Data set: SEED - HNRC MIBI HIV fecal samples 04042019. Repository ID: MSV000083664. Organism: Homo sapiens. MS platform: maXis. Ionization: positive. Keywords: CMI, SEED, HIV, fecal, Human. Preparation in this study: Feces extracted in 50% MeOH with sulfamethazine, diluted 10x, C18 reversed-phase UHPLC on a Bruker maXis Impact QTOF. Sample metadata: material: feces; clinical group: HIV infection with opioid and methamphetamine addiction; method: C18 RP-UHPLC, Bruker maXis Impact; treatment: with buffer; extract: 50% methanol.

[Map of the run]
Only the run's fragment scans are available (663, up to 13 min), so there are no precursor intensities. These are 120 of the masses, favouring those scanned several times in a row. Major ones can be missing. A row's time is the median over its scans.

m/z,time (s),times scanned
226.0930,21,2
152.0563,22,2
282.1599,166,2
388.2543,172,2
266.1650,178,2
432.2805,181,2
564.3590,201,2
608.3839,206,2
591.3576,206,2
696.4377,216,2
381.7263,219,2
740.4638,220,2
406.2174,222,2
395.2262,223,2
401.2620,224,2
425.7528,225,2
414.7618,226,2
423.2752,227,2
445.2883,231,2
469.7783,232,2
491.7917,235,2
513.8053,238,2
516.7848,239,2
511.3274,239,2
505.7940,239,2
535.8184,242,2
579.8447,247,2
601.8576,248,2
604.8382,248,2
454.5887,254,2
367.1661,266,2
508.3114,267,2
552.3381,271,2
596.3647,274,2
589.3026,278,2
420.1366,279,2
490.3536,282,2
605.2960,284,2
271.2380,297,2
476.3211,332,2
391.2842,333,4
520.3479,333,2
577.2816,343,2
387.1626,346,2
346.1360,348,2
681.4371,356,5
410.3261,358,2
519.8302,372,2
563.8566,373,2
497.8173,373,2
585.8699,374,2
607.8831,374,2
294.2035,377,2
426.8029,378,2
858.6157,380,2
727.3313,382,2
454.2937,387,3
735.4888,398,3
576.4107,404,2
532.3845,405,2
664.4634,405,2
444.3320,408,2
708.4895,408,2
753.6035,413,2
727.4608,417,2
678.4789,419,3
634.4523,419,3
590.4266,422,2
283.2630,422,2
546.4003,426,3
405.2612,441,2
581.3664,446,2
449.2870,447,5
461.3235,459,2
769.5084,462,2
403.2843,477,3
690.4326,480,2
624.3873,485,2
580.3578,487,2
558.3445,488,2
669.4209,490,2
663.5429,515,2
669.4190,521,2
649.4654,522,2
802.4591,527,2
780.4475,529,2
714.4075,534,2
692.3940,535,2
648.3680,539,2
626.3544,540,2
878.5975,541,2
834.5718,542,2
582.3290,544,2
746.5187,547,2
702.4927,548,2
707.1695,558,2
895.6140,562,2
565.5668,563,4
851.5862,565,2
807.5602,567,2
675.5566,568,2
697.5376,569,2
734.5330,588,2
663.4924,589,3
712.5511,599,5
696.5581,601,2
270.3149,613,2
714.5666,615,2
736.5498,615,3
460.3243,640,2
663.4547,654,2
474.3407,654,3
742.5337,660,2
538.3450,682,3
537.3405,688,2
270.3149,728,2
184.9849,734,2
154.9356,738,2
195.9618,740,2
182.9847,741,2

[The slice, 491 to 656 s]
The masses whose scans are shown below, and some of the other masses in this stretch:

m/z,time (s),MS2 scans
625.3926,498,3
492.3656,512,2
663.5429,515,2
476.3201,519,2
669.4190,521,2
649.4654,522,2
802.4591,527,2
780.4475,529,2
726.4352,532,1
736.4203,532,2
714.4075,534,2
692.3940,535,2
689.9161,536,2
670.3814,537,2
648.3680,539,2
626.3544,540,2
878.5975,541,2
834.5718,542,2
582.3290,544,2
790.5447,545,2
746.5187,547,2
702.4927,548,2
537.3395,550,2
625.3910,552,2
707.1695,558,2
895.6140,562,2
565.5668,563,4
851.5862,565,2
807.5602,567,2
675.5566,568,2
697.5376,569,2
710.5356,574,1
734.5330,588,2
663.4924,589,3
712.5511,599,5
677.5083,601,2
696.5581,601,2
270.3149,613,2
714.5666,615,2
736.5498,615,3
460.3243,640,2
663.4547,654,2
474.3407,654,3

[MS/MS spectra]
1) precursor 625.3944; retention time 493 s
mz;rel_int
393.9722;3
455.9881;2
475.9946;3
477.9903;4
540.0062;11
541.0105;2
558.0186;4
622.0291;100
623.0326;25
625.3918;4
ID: Best ion formula, uncertain: C34H57O10+. This spectrum alone may not be enough to confirm it. Some main peaks are unassigned, so the spectrum may be mixed.

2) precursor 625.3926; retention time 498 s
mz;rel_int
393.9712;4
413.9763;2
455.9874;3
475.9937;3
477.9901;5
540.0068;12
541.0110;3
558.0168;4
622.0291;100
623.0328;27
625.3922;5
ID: The ion is C32H58NaO10+. This ion alone may not settle the call. Some main peaks are unassigned, so the spectrum may be mixed.

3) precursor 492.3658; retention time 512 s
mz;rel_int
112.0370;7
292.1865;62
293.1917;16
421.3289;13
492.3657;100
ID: Likely formula C27H51NO5 ([M+Na]+, ion C27H51NNaO5+). Likely class: Carboxylic acids and derivatives.
Peak assignments: 112.0370 = C3H7NNaO2+; 292.1865 = C15H27NNaO3+; 492.3657 = precursor

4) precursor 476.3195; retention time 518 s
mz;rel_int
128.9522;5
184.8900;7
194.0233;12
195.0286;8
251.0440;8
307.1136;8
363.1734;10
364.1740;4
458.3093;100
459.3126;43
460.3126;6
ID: Best ion formula, uncertain: C28H46NO3S+.
Peak assignments: 458.3093 = C28H44NO2S+

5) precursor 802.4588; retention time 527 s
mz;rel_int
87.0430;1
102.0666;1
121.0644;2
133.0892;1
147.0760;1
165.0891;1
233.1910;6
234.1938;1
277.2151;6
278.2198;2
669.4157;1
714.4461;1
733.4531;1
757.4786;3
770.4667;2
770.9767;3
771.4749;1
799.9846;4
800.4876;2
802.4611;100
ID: Small ions: 147.0760 C5H11N2O3+, 121.0644 C8H9O+.

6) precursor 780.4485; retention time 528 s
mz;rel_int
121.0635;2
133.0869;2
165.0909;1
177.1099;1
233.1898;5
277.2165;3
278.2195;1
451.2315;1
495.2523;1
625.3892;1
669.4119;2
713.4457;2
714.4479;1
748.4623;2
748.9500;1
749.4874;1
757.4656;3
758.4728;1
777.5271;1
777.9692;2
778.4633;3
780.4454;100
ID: Small ions: 165.0909 C10H13O2+.

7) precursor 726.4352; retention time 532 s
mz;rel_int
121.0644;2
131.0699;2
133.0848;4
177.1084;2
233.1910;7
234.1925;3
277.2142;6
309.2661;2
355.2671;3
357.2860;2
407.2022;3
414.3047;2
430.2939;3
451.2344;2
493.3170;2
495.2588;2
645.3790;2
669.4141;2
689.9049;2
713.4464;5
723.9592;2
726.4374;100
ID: Small ions: 131.0699 C6H11O3+, 121.0644 C8H9O+.

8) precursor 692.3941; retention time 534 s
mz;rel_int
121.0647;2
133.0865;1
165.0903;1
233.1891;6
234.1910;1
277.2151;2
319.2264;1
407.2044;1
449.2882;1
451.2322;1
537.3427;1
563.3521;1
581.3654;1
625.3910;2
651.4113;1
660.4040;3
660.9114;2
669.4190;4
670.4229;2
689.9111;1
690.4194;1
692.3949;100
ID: Precursor loses C5H7NO3 to 563.3521. Small ions: 121.0647 C8H9O+.

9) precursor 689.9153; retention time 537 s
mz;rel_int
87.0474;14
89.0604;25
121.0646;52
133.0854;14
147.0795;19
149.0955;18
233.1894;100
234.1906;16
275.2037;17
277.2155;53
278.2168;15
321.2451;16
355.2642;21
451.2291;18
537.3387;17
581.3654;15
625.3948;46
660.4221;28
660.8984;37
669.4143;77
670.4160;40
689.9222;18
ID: Small ions: 121.0646 C8H9O+.

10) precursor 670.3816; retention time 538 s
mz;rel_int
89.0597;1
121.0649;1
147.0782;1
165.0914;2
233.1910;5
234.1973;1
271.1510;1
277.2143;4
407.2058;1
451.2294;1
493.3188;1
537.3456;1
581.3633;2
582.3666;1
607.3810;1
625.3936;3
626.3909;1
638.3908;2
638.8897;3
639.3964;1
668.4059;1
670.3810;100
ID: Precursor loses CO2 to 626.3909. Small ions: 121.0649 C8H9O+, 89.0597 C4H9O2+.

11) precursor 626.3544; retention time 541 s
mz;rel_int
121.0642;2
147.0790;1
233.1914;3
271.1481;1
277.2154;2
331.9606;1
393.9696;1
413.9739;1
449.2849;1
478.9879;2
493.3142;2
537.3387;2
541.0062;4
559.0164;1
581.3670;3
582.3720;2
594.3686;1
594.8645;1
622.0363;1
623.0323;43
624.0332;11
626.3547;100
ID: Best ion formula, uncertain: C32H52NO11+. This scan alone may not settle the call.

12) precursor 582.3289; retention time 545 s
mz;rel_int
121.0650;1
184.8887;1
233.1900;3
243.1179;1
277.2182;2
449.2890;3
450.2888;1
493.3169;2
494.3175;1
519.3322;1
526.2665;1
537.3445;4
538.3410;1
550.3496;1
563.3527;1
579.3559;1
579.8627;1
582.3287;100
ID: Precursor loses C4H8 to 526.2665. Small ions: 121.0650 C8H9O+.

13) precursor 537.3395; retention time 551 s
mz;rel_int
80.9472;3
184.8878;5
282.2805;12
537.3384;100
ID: Best ion formula, uncertain: C28H50NaO8+. This ion alone may not settle the call.

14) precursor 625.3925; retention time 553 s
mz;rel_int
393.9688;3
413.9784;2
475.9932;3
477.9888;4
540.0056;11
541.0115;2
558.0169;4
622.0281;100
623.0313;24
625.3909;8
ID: Best ion formula, uncertain: C32H58NaO10+. This ion alone may not settle the call. Some main peaks are unassigned, so the spectrum may be mixed.

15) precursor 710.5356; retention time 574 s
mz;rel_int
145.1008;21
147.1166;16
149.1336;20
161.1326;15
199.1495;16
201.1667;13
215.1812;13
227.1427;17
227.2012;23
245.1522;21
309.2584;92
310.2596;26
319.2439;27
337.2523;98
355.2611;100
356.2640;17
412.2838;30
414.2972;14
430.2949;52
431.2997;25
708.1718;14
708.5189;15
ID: Likely formula C44H71NO6 ([M+H]+, ion C44H72NO6+). Likely class: Steroids and steroid derivatives.
Peak assignments: 145.1008 = C11H13+; 147.1166 = C11H15+; 161.1326 = C12H17+; 227.1427 = C16H19O+; 245.1522 = C16H21O2+; 337.2523 = C24H33O+; 355.2611 = C24H35O2+; 412.2838 = C26H38NO3+; 430.2949 = C26H40NO4+
Chance of each structure for C44H71NO6 [M+H]+: CCCCCC=CCC=CCCCCCCCC(=O)OC1CCC2(C)C(CCC3C2CC(=O)C2(C)C(C(C)CCC(=O)NCC(=O)O)CCC32)C1 (in silico) (0.21); not listed (0.79)

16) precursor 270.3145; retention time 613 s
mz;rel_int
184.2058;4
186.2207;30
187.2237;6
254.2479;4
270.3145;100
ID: The ion is C18H40N+. Likely class: Organonitrogen compounds.
Peak assignments: 184.2058 = C12H26N+; 186.2207 = C12H28N+; 270.3145 = precursor

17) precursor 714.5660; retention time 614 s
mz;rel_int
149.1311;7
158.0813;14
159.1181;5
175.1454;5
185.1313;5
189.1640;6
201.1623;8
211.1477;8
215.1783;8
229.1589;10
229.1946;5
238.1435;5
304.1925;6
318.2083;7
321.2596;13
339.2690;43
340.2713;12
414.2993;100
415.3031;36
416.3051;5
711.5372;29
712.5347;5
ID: Likely formula C44H75NO6 ([M+H]+, ion C44H76NO6+). Likely class: Steroids and steroid derivatives.
Peak assignments: 158.0813 = C7H12NO3+; 185.1313 = C14H17+; 189.1640 = C14H21+; 201.1623 = C15H21+; 211.1477 = C16H19+; 215.1783 = C16H23+; 229.1589 = C16H21O+; 229.1946 = C17H25+; 238.1435 = C13H20NO3+; 414.2993 = C26H40NO3+
Chance of each structure for C44H75NO6 [M+H]+: CCCCCCCCC=CCCCCCCCC(=O)OC1CCC2(C)C(CCC3C2CC(O)C2(C)C(C(C)CCC(=O)NCC(=O)O)CCC32)C1 (in silico) (0.14); not listed (0.86)

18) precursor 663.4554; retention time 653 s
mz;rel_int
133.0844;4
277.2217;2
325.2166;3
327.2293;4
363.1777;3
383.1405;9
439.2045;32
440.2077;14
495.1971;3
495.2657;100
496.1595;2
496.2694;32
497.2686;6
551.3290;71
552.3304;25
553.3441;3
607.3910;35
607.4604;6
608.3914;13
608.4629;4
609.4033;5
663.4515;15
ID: Neutral formula C42H63O4P ([M+H]+); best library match Tris(2,4-di-tert-butylphenyl)phosphate, SMILES CC(C)(C)c1ccc(OP(=O)(Oc2ccc(C(C)(C)C)cc2C(C)(C)C)Oc2ccc(C(C)(C)C)cc2C(C)(C)C)c(C(C)(C)C)c1. No standard was run, so an isomer is possible. Compound class: Organic phosphoric acids and derivatives.
Peak assignments: 383.1405 = C22H24O4P+; 495.2657 = C30H40O4P+; 551.3290 = C34H48O4P+; 607.3910 = C38H56O4P+; 609.4033 = C38H58O4P+; 663.4515 = precursor

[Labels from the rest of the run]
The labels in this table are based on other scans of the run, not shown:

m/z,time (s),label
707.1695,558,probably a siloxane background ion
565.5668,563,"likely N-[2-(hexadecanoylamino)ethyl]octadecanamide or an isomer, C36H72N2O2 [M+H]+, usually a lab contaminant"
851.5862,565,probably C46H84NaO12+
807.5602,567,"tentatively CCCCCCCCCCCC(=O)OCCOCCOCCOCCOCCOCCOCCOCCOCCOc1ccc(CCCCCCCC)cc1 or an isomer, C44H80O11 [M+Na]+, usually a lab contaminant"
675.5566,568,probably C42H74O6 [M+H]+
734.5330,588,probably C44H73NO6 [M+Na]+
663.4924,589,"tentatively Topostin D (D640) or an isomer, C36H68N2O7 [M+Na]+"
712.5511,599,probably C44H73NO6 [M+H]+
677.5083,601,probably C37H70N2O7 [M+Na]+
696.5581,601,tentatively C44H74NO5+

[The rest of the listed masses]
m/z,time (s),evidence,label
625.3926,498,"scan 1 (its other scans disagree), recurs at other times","tentatively C34H57O10+ (the spectrum may be mixed) (perhaps background, or a peak's tail)"
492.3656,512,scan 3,probably C27H51NO5 [M+Na]+
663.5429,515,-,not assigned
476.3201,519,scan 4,tentatively C28H46NO3S+
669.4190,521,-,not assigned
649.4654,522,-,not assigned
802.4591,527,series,"probably a PEG-type polymer or detergent, in a series with steps of C2H4O"
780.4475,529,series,"probably a PEG-type polymer or detergent, in a series with steps of C2H4O"
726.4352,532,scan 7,not assigned
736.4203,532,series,"probably a PEG-type polymer or detergent, in a series with steps of C2H4O"
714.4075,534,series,"probably a PEG-type polymer or detergent, in a series with steps of C2H4O"
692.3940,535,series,"probably a PEG-type polymer or detergent, in a series with steps of C2H4O"
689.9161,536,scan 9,not assigned
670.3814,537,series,"probably a PEG-type polymer or detergent, in a series with steps of C2H4O"
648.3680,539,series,"probably a PEG-type polymer or detergent, in a series with steps of C2H4O"
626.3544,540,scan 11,"tentatively C32H52NO11+, in a PEG-type series, so probably a contaminant"
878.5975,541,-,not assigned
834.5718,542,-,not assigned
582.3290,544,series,"probably a PEG-type polymer or detergent, in a series with steps of C2H4O"
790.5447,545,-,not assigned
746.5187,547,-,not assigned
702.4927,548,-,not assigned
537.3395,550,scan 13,tentatively C28H50NaO8+
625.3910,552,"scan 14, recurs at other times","tentatively C32H58NaO10+ (the spectrum may be mixed) (perhaps background, or a peak's tail)"
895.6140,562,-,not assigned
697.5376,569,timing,probably [M+Na]+ of the molecule that gives 675.5566 (C42H74O6)
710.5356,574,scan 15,probably C44H71NO6 [M+H]+
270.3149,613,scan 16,C18H40N+
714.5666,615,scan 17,probably C44H75NO6 [M+H]+
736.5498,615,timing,probably [M+Na]+ of the molecule that gives 714.5666 (C44H75NO6)
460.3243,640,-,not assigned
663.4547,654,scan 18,"putatively Tris(2,4-di-tert-butylphenyl)phosphate, C42H63O4P [M+H]+, usually a lab contaminant"
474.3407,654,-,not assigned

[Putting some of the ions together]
- At 568 s, 2 masses probably come from one molecule, C42H74O6: 675.5566 [M+H]+ and 697.5376 [M+Na]+.
- At 615 s, 2 masses probably come from one molecule, C44H75NO6: 714.5666 [M+H]+ and 736.5498 [M+Na]+.